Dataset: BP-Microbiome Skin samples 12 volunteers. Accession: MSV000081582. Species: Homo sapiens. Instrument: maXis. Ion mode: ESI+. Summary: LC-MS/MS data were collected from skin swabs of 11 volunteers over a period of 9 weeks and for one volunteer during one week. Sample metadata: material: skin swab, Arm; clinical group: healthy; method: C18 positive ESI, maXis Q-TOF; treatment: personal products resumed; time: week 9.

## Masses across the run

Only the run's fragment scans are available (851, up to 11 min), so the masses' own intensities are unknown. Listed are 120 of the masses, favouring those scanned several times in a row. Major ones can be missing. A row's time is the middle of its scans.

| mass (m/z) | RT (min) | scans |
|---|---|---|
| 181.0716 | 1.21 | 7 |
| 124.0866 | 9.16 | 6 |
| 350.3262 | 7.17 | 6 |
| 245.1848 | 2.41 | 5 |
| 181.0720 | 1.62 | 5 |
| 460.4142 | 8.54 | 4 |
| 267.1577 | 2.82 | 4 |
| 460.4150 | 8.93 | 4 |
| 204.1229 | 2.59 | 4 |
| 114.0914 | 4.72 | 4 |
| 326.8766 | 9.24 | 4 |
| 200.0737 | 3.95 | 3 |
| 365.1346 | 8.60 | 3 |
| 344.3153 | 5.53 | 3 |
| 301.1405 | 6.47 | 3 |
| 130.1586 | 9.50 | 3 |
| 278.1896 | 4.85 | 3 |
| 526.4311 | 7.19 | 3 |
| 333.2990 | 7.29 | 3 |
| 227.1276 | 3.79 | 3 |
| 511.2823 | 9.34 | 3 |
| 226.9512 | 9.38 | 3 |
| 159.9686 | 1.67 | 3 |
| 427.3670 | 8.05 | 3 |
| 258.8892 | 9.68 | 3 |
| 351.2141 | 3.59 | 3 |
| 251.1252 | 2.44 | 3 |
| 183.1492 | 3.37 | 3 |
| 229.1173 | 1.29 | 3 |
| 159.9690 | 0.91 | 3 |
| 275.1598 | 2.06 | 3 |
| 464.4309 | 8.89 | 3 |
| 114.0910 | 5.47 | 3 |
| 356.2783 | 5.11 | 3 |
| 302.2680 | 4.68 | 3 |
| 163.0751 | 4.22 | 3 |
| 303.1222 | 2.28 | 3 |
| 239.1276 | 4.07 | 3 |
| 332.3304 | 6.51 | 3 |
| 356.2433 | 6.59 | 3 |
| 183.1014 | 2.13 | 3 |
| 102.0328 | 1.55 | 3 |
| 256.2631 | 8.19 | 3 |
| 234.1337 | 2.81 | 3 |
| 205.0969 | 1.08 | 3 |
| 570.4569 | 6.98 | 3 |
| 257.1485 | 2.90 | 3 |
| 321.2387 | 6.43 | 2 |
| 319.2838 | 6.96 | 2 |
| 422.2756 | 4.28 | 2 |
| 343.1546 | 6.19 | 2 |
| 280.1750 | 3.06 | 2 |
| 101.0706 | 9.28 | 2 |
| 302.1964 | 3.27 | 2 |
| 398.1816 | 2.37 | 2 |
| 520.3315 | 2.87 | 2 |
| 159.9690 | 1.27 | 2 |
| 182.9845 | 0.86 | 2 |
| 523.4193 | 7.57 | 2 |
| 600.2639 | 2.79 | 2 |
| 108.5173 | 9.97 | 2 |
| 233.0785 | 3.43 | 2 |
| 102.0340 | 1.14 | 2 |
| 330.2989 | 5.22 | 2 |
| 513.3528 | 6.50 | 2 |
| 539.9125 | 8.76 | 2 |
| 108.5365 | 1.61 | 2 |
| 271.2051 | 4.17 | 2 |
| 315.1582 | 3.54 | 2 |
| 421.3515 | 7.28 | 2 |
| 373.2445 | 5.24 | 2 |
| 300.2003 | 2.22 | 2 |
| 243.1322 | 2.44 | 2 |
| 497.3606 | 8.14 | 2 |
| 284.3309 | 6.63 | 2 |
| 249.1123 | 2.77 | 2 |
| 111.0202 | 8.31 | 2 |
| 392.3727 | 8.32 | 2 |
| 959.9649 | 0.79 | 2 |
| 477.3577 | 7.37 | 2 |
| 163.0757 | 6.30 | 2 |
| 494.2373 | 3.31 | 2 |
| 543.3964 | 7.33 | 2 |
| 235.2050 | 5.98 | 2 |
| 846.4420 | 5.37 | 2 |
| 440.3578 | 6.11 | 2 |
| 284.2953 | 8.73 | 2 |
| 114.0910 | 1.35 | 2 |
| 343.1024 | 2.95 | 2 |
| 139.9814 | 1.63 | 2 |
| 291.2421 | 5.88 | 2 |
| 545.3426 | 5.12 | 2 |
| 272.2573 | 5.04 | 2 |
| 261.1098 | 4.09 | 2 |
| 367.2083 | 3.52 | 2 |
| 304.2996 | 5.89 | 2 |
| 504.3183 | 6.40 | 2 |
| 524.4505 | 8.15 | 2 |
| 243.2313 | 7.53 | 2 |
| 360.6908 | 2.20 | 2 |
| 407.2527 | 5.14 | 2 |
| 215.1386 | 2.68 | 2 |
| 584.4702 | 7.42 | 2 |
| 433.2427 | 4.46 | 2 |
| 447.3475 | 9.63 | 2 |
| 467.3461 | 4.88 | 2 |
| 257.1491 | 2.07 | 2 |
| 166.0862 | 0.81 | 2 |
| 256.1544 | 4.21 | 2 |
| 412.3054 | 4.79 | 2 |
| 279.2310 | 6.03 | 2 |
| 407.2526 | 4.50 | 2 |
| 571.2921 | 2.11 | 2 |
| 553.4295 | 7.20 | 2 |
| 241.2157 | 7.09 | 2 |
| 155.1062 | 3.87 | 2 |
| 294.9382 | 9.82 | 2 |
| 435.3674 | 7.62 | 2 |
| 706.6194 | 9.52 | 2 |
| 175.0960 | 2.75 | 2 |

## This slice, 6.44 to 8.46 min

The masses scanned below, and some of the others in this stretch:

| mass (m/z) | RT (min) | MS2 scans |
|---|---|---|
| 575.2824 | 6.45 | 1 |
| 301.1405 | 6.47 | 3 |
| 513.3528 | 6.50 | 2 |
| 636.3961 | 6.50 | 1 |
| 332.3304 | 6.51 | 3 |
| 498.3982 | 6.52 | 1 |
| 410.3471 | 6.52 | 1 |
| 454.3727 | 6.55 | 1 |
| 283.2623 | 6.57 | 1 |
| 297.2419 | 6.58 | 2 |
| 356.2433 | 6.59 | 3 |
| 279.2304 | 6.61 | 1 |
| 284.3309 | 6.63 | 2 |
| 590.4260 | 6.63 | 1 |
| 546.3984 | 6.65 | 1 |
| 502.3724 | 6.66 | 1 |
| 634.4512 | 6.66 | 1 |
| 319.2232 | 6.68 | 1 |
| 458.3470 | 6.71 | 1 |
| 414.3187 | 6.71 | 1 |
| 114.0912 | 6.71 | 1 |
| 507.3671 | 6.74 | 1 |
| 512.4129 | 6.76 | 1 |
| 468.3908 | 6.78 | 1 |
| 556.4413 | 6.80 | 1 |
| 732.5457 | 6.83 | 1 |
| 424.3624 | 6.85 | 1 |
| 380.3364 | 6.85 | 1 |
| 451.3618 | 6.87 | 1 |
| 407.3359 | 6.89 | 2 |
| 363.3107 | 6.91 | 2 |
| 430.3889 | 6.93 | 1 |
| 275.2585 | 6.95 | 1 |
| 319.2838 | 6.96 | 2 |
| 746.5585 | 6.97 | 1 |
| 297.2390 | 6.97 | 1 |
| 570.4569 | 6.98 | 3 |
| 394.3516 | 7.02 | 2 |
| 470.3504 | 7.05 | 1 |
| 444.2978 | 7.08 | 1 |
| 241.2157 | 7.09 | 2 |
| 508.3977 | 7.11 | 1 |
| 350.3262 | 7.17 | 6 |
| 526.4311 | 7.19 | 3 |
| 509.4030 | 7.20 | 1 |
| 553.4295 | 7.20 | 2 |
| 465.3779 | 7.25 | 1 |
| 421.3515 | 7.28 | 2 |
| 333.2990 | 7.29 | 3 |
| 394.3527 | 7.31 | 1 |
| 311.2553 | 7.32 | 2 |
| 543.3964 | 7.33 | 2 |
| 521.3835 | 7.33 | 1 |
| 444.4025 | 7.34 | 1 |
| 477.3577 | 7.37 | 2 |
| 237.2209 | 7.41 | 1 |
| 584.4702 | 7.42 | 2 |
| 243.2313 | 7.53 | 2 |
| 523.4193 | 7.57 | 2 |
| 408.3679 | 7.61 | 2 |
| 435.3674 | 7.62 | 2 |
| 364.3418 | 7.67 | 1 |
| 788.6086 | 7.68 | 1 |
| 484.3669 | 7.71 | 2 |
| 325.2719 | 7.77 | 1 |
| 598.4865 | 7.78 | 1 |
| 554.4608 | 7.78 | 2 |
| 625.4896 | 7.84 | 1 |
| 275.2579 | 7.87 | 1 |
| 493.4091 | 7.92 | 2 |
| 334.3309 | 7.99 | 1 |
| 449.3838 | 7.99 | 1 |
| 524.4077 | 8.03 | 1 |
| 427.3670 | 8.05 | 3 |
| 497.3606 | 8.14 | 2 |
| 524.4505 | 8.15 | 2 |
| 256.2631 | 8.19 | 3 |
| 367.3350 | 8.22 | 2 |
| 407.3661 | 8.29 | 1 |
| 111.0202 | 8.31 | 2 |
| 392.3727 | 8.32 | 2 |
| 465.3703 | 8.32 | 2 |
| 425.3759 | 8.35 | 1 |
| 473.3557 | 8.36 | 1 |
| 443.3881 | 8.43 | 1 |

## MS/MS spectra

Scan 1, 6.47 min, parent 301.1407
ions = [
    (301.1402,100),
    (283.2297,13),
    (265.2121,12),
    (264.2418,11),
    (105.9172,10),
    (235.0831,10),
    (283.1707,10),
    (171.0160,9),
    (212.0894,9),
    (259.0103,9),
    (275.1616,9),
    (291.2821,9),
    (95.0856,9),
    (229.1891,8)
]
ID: Ion formula probably C16H22NaO4+. This scan alone may not settle the call.

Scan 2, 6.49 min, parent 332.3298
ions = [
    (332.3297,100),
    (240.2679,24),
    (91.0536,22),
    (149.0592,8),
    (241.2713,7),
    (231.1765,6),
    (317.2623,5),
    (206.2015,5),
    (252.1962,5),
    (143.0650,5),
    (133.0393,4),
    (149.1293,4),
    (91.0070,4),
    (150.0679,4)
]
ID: [M]+ of C23H42N; a weak lead is Benzyl-dimethyl-tetradecylammonium, CCCCCCCCCCCCCC[N+](C)(C)Cc1ccccc1 or something close to it.

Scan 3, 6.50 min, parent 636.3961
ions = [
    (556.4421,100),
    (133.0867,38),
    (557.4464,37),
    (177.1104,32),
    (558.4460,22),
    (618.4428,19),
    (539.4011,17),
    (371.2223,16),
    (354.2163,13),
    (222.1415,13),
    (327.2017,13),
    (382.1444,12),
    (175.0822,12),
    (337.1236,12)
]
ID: Ion formula probably C28H62NO12S+. This scan alone may not settle the call.

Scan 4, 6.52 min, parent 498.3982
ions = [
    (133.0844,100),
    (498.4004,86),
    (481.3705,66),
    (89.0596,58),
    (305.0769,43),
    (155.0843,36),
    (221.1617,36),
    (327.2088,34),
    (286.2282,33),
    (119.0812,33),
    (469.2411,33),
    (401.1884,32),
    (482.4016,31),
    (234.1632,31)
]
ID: Ion formula probably C25H56NO8+. This scan alone may not settle the call.

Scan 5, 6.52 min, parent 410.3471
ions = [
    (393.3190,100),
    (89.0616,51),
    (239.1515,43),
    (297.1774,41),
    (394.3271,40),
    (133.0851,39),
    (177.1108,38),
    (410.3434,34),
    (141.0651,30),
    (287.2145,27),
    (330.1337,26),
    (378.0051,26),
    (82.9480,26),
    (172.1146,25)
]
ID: Ion formula probably C21H48NO6+. Much of the strong signal is not assigned to this ion.

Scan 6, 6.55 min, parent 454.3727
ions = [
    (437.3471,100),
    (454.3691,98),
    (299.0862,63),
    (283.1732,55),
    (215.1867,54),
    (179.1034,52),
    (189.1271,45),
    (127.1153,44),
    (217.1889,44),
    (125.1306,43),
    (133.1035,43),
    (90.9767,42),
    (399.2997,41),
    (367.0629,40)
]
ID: Ion formula C23H52NO7+; adduct and structure open. This scan alone may not settle the call. Much of the strong signal is not assigned to this ion.

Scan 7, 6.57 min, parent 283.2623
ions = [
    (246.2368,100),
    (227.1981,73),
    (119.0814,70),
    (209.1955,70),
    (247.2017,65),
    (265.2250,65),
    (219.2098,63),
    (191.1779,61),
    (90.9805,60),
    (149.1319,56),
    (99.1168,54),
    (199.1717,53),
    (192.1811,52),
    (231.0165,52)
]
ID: Ion formula C18H35O2+; adduct and structure open. This scan alone may not settle the call. Much of the strong signal is not assigned to this ion.

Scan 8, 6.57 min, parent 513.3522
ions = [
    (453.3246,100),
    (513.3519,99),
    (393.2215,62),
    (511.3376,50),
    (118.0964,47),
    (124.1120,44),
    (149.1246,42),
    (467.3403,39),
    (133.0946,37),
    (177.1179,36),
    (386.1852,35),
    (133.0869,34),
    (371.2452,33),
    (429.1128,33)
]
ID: Fragments with one fitting formula: 124.1120 C8H14N+, 118.0964 C4H12N3O+. No formula scored well. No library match.

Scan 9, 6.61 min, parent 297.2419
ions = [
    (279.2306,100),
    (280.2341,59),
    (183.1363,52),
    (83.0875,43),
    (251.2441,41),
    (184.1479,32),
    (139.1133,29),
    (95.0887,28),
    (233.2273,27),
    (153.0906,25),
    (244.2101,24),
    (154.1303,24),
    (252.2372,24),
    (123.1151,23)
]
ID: Ion formula probably C18H33O3+. Much of the strong signal is not assigned to this ion.

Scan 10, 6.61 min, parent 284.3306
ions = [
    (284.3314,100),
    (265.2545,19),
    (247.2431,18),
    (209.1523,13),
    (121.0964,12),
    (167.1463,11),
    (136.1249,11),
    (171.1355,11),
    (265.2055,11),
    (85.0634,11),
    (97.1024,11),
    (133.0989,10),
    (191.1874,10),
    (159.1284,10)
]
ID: Ion formula probably C19H42N+. Much of the strong signal is not assigned to this ion.

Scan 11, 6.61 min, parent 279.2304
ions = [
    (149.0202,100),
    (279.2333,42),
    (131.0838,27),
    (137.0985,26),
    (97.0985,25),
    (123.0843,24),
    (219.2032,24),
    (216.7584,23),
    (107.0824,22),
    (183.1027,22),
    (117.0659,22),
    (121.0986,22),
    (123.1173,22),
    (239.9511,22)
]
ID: Ion formula probably C18H31O2+. This scan alone may not settle the call. Much of the strong signal is not assigned to this ion.

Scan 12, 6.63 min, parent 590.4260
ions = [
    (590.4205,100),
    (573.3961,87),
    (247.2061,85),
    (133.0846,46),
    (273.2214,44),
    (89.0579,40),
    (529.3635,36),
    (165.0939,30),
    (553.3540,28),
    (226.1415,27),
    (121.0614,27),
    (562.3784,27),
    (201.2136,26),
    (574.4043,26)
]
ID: Ion formula probably C31H60NO9+.

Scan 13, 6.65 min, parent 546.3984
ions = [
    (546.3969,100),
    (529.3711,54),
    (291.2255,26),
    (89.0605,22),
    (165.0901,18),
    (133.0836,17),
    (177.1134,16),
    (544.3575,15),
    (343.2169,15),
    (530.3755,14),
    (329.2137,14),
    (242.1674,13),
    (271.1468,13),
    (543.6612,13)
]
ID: Ion formula probably C29H56NO8+. This scan alone may not settle the call.

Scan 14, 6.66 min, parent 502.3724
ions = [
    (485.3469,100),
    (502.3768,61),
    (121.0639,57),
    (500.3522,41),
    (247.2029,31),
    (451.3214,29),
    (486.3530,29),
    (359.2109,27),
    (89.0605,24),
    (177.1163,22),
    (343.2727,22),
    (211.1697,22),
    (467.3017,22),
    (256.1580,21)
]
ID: Ion formula probably C27H52NO7+. This scan alone may not settle the call.

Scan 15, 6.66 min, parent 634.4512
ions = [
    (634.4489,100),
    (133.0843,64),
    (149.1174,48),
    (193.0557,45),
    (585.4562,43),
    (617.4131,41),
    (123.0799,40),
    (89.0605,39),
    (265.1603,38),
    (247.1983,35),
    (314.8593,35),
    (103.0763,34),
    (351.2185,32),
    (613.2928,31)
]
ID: Ion formula C33H64NO10+; adduct and structure open. This scan alone may not settle the call.

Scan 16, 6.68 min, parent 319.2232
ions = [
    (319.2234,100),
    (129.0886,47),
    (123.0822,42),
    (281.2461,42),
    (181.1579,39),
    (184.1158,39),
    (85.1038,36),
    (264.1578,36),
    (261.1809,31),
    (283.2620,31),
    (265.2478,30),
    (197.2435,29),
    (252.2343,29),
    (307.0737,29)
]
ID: Ion formula C18H32NaO3+; adduct and structure open. Another ion of the same compound would help confirm this. Much of the strong signal is not assigned to this ion.

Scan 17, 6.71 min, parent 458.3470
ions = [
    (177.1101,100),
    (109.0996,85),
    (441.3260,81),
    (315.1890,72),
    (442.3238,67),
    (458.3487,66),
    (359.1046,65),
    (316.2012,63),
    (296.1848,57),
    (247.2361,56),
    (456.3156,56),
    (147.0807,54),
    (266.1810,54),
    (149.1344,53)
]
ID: Ion formula C25H48NO6+; adduct and structure open. This scan alone may not settle the call. Much of the strong signal is not assigned to this ion.

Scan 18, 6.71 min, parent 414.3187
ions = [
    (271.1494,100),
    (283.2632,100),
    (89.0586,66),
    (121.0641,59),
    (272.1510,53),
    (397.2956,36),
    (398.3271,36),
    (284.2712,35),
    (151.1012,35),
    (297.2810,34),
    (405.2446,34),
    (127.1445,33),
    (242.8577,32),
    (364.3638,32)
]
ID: Fragments with one fitting formula: 89.0586 C4H9O2+. Possible markers: 89.0586 (polyethylene glycol unit). No formula scored well. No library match.

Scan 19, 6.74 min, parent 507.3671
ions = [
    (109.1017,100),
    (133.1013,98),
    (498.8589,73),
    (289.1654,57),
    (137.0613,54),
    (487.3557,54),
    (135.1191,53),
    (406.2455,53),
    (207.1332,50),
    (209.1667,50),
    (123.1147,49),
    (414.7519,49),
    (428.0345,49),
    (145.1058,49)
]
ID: Ion formula probably C30H51O6+. Much of the strong signal is not assigned to this ion.

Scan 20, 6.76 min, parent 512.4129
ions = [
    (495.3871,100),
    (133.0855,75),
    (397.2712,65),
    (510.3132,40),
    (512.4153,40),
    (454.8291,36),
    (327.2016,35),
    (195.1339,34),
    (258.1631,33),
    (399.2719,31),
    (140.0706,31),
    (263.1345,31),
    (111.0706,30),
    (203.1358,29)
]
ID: Ion formula C26H58NO8+; adduct and structure open. This scan alone may not settle the call.

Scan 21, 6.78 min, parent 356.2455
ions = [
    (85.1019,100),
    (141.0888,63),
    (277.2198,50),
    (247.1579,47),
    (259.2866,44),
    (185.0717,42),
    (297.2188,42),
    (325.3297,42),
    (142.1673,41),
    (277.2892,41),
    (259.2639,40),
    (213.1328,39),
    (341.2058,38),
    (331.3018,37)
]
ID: Ion formula probably C19H34NO5+. This scan alone may not settle the call. Much of the strong signal is not assigned to this ion.

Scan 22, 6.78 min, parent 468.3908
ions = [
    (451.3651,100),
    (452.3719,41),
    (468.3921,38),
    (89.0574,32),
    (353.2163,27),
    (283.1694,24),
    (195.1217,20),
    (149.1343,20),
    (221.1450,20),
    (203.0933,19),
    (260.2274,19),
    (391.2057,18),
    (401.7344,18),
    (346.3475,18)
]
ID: Ion formula probably C24H54NO7+. This scan alone may not settle the call. Much of the strong signal is not assigned to this ion.

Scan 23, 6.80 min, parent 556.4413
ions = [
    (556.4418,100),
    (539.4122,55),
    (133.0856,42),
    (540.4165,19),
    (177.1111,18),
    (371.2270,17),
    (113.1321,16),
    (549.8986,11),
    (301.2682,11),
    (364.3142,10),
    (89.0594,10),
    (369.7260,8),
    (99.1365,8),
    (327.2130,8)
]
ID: Likely formula C28H58O9 ([M+NH4]+, ion C28H62NO9+).

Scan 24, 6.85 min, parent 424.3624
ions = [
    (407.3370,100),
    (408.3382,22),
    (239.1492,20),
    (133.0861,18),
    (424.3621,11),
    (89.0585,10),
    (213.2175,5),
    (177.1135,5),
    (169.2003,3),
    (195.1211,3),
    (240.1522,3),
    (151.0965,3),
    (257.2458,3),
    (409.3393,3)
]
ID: [M+NH4]+ of C22H46O6; probably Laureth-5, CCCCCCCCCCCCOCCOCCOCCOCCOCCO or a near isomer.
Assigned peaks: 239.1492 = C10H23O6+; 407.3370 = C22H47O6+ (NH3 lost); 424.3621 = C22H50NO6+ (precursor)

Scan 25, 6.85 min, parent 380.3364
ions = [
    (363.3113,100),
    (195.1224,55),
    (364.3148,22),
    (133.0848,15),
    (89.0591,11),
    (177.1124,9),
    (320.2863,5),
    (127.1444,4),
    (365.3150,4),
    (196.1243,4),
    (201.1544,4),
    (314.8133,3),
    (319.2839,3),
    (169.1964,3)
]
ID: [M+NH4]+ of C20H42O5; probably 3,6,9,12-Tetraoxatetracosan-1-ol, CCCCCCCCCCCCOCCOCCOCCOCCO or a near isomer. Likely class: Organooxygen compounds.
Assigned peaks: 195.1224 = C8H19O5+; 363.3113 = C20H43O5+ (NH3 lost)

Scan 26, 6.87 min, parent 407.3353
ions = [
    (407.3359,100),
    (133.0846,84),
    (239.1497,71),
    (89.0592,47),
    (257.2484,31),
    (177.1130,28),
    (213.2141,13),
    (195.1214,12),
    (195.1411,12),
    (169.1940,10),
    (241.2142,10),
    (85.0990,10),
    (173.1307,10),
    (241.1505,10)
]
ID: Comes out with scan 24, and together they fit one molecule, C22H46O6, as [M+NH4]+ there and [M+H]+ here. [M+H]+ of C22H46O6; a weak lead is Laureth-5, CCCCCCCCCCCCOCCOCCOCCOCCOCCO or something close to it. Likely class: Organooxygen compounds.
Assigned peaks: 169.1940 = C12H25+; 173.1307 = C13H17+; 195.1214 = C8H19O5+; 239.1497 = C10H23O6+; 257.2484 = C16H33O2+; 407.3359 = C22H47O6+ (precursor)
Structure candidates for C22H46O6 [M+H]+, most likely first: 43% Laureth-5, CCCCCCCCCCCCOCCOCCOCCOCCOCCO; 6% CCCCCCCCCC(C)COCCOCCOCCOCCOCCO; 5% CCCCCCCC(C)CCCOCCOCCOCCOCCOCCO; 4% CCCCCCC(C)CCCCOCCOCCOCCOCCOCCO; 4% CCCCCCCCC(C)CCOCCOCCOCCOCCOCCO; 38% none of these

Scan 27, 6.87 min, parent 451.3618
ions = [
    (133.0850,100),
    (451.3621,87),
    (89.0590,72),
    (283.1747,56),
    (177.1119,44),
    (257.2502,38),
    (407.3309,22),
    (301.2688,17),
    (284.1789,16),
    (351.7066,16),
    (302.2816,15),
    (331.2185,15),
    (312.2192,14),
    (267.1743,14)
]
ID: Ion formula probably C24H51O7+.

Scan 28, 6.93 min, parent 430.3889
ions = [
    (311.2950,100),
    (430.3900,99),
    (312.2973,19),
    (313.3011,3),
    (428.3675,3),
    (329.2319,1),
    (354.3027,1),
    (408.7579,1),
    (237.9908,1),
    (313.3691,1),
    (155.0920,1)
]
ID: [M]+ of C25H52NO4; a weak lead is bis(2-hydroxyethyl)-methyl-(2-octadecanoyloxyethyl)azanium, CCCCCCCCCCCCCCCCCC(=O)OCC[N+](C)(CCO)CCO or something close to it.
Assigned peaks: 311.2950 = C20H39O2+; 430.3900 = C25H52NO4+ (precursor)

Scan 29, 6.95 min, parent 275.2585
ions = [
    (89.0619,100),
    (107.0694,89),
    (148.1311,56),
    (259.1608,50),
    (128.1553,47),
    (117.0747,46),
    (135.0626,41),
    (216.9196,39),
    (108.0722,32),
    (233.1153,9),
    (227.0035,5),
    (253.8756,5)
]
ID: Ion formula probably C16H35O3+. This scan alone may not settle the call. Much of the strong signal is not assigned to this ion.

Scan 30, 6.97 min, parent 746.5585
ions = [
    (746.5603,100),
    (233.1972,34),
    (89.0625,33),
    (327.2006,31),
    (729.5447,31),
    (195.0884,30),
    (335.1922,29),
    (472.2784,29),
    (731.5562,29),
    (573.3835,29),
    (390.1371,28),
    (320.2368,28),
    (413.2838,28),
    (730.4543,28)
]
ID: Ion formula probably C37H80NO13+. This scan alone may not settle the call.

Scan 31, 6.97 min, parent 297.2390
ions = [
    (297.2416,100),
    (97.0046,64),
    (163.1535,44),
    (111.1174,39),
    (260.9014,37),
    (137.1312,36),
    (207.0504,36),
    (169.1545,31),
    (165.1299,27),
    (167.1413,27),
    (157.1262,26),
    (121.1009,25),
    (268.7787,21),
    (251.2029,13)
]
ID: Ion formula probably C16H34NaO3+. Another ion of the same compound would help confirm this.

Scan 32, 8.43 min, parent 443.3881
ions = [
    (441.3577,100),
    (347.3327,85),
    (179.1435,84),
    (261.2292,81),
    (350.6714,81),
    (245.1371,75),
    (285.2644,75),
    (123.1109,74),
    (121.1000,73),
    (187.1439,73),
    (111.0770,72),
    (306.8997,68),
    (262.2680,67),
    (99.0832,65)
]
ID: Ion formula probably C30H51O2+. Much of the strong signal is not assigned to this ion.

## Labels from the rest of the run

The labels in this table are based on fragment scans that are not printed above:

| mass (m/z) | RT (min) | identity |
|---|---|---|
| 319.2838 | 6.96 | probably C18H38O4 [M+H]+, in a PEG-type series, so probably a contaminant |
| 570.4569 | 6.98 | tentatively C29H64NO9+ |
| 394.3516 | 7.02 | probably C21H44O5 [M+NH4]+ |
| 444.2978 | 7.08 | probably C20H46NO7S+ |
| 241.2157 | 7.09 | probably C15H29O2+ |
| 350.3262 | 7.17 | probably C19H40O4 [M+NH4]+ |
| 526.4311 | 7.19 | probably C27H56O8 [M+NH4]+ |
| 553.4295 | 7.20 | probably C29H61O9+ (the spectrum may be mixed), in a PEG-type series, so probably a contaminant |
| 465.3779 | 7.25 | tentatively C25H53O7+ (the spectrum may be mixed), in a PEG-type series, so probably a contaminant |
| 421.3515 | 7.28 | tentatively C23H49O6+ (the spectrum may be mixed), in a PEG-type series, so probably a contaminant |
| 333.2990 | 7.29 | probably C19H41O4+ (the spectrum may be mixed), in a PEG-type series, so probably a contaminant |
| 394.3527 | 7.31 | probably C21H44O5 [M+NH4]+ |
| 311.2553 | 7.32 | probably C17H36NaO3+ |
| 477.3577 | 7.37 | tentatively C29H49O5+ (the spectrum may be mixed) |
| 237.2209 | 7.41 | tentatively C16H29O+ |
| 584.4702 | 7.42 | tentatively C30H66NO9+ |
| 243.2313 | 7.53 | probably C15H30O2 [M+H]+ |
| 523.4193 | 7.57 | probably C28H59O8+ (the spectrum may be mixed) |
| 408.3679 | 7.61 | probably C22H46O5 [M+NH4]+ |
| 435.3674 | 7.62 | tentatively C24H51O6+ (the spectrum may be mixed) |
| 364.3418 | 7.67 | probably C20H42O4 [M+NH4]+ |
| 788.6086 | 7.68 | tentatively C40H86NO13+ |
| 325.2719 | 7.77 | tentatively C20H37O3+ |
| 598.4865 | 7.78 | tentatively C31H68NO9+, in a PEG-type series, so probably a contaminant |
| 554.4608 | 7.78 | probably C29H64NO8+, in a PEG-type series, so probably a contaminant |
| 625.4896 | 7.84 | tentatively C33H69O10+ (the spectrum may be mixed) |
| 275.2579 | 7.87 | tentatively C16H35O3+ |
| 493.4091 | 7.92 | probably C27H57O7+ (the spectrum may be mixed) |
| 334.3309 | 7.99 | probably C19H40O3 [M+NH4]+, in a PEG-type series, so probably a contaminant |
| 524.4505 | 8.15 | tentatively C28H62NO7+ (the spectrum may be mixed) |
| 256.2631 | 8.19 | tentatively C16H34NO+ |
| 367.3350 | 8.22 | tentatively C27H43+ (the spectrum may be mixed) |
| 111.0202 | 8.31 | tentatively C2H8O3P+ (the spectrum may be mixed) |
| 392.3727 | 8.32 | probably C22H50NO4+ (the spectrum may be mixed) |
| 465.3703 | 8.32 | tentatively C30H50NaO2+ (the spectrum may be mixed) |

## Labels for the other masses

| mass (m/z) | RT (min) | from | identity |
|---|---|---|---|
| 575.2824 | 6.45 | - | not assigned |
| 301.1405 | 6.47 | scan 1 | tentatively C16H22NaO4+ |
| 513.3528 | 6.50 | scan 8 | not assigned |
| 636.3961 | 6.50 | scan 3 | tentatively C28H62NO12S+ |
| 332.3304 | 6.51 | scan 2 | tentatively Benzyl-dimethyl-tetradecylammonium or an isomer, C23H42N [M]+, usually a lab contaminant |
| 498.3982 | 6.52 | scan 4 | tentatively C25H56NO8+, in a PEG-type series, so probably a contaminant |
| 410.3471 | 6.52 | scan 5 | tentatively C21H48NO6+ (the spectrum may be mixed), in a PEG-type series, so probably a contaminant |
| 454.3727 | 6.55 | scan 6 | probably C23H52NO7+ (the spectrum may be mixed), in a PEG-type series, so probably a contaminant |
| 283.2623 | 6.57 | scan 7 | probably C18H35O2+ (the spectrum may be mixed) |
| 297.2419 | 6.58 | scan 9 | tentatively C18H33O3+ (the spectrum may be mixed) |
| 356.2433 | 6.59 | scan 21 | tentatively C19H34NO5+ (the spectrum may be mixed) |
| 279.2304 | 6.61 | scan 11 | tentatively C18H31O2+ (the spectrum may be mixed) |
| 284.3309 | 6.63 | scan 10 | tentatively C19H42N+ (the spectrum may be mixed) |
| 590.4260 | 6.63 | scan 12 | tentatively C31H60NO9+, in a PEG-type series, so probably a contaminant |
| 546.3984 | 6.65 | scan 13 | tentatively C29H56NO8+, in a PEG-type series, so probably a contaminant |
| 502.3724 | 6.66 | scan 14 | tentatively C27H52NO7+, in a PEG-type series, so probably a contaminant |
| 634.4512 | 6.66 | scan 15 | probably C33H64NO10+, in a PEG-type series, so probably a contaminant |
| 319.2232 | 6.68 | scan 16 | probably C18H32NaO3+ (the spectrum may be mixed) |
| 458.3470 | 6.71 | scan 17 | probably C25H48NO6+ (the spectrum may be mixed), in a PEG-type series, so probably a contaminant |
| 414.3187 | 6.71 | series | probably a PEG-type polymer or detergent, in a series 44.026 Da apart in neutral mass |
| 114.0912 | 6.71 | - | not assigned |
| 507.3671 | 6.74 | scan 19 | tentatively C30H51O6+ (the spectrum may be mixed) |
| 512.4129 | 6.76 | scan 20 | probably C26H58NO8+ |
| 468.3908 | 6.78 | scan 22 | tentatively C24H54NO7+ (the spectrum may be mixed) |
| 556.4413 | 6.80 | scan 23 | probably C28H58O9 [M+NH4]+ |
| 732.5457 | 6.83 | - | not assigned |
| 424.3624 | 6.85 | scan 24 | likely Laureth-5 or an isomer, C22H46O6 [M+NH4]+, usually a lab contaminant |
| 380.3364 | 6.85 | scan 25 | likely 3,6,9,12-Tetraoxatetracosan-1-ol or an isomer, C20H42O5 [M+NH4]+, usually a lab contaminant |
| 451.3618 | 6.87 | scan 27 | tentatively C24H51O7+, in a PEG-type series, so probably a contaminant |
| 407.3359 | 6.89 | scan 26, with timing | probably [M+H]+ of the molecule that gives 424.3624 (likely Laureth-5 or an isomer), usually a lab contaminant |
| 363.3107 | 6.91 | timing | probably [M+H]+ of the molecule that gives 380.3364 (likely 3,6,9,12-Tetraoxatetracosan-1-ol or an isomer), usually a lab contaminant |
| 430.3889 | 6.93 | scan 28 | tentatively bis(2-hydroxyethyl)-methyl-(2-octadecanoyloxyethyl)azanium or an isomer, C25H52NO4 [M]+, usually a lab contaminant |
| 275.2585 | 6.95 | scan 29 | tentatively C16H35O3+ (the spectrum may be mixed), in a PEG-type series, so probably a contaminant |
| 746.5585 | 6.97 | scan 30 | tentatively C37H80NO13+ |
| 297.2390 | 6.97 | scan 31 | tentatively C16H34NaO3+ |
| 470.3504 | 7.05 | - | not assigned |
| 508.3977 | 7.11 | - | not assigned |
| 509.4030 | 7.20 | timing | probably [M+H]+ of the molecule that gives 526.4311 (C27H56O8) |
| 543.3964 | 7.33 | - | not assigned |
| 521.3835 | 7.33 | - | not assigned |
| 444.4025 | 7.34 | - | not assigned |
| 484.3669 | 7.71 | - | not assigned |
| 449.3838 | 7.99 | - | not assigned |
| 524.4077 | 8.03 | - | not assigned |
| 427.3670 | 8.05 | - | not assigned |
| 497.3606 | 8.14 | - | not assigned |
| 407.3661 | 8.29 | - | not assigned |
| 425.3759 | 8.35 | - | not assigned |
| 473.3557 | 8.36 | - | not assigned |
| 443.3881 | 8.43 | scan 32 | tentatively C30H51O2+ (the spectrum may be mixed) |

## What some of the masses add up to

- At 6.85 min, 2 masses probably come from one molecule, likely Laureth-5 or an isomer (C22H46O6), usually a lab contaminant: 424.3624 [M+NH4]+ and 407.3359 [M+H]+.
- At 6.85 min, 2 masses probably come from one molecule, likely 3,6,9,12-Tetraoxatetracosan-1-ol or an isomer (C20H42O5), usually a lab contaminant: 380.3364 [M+NH4]+ and 363.3107 [M+H]+.
- At 7.19 min, 2 masses probably come from one molecule, C27H56O8: 526.4311 [M+NH4]+ and 509.4030 [M+H]+.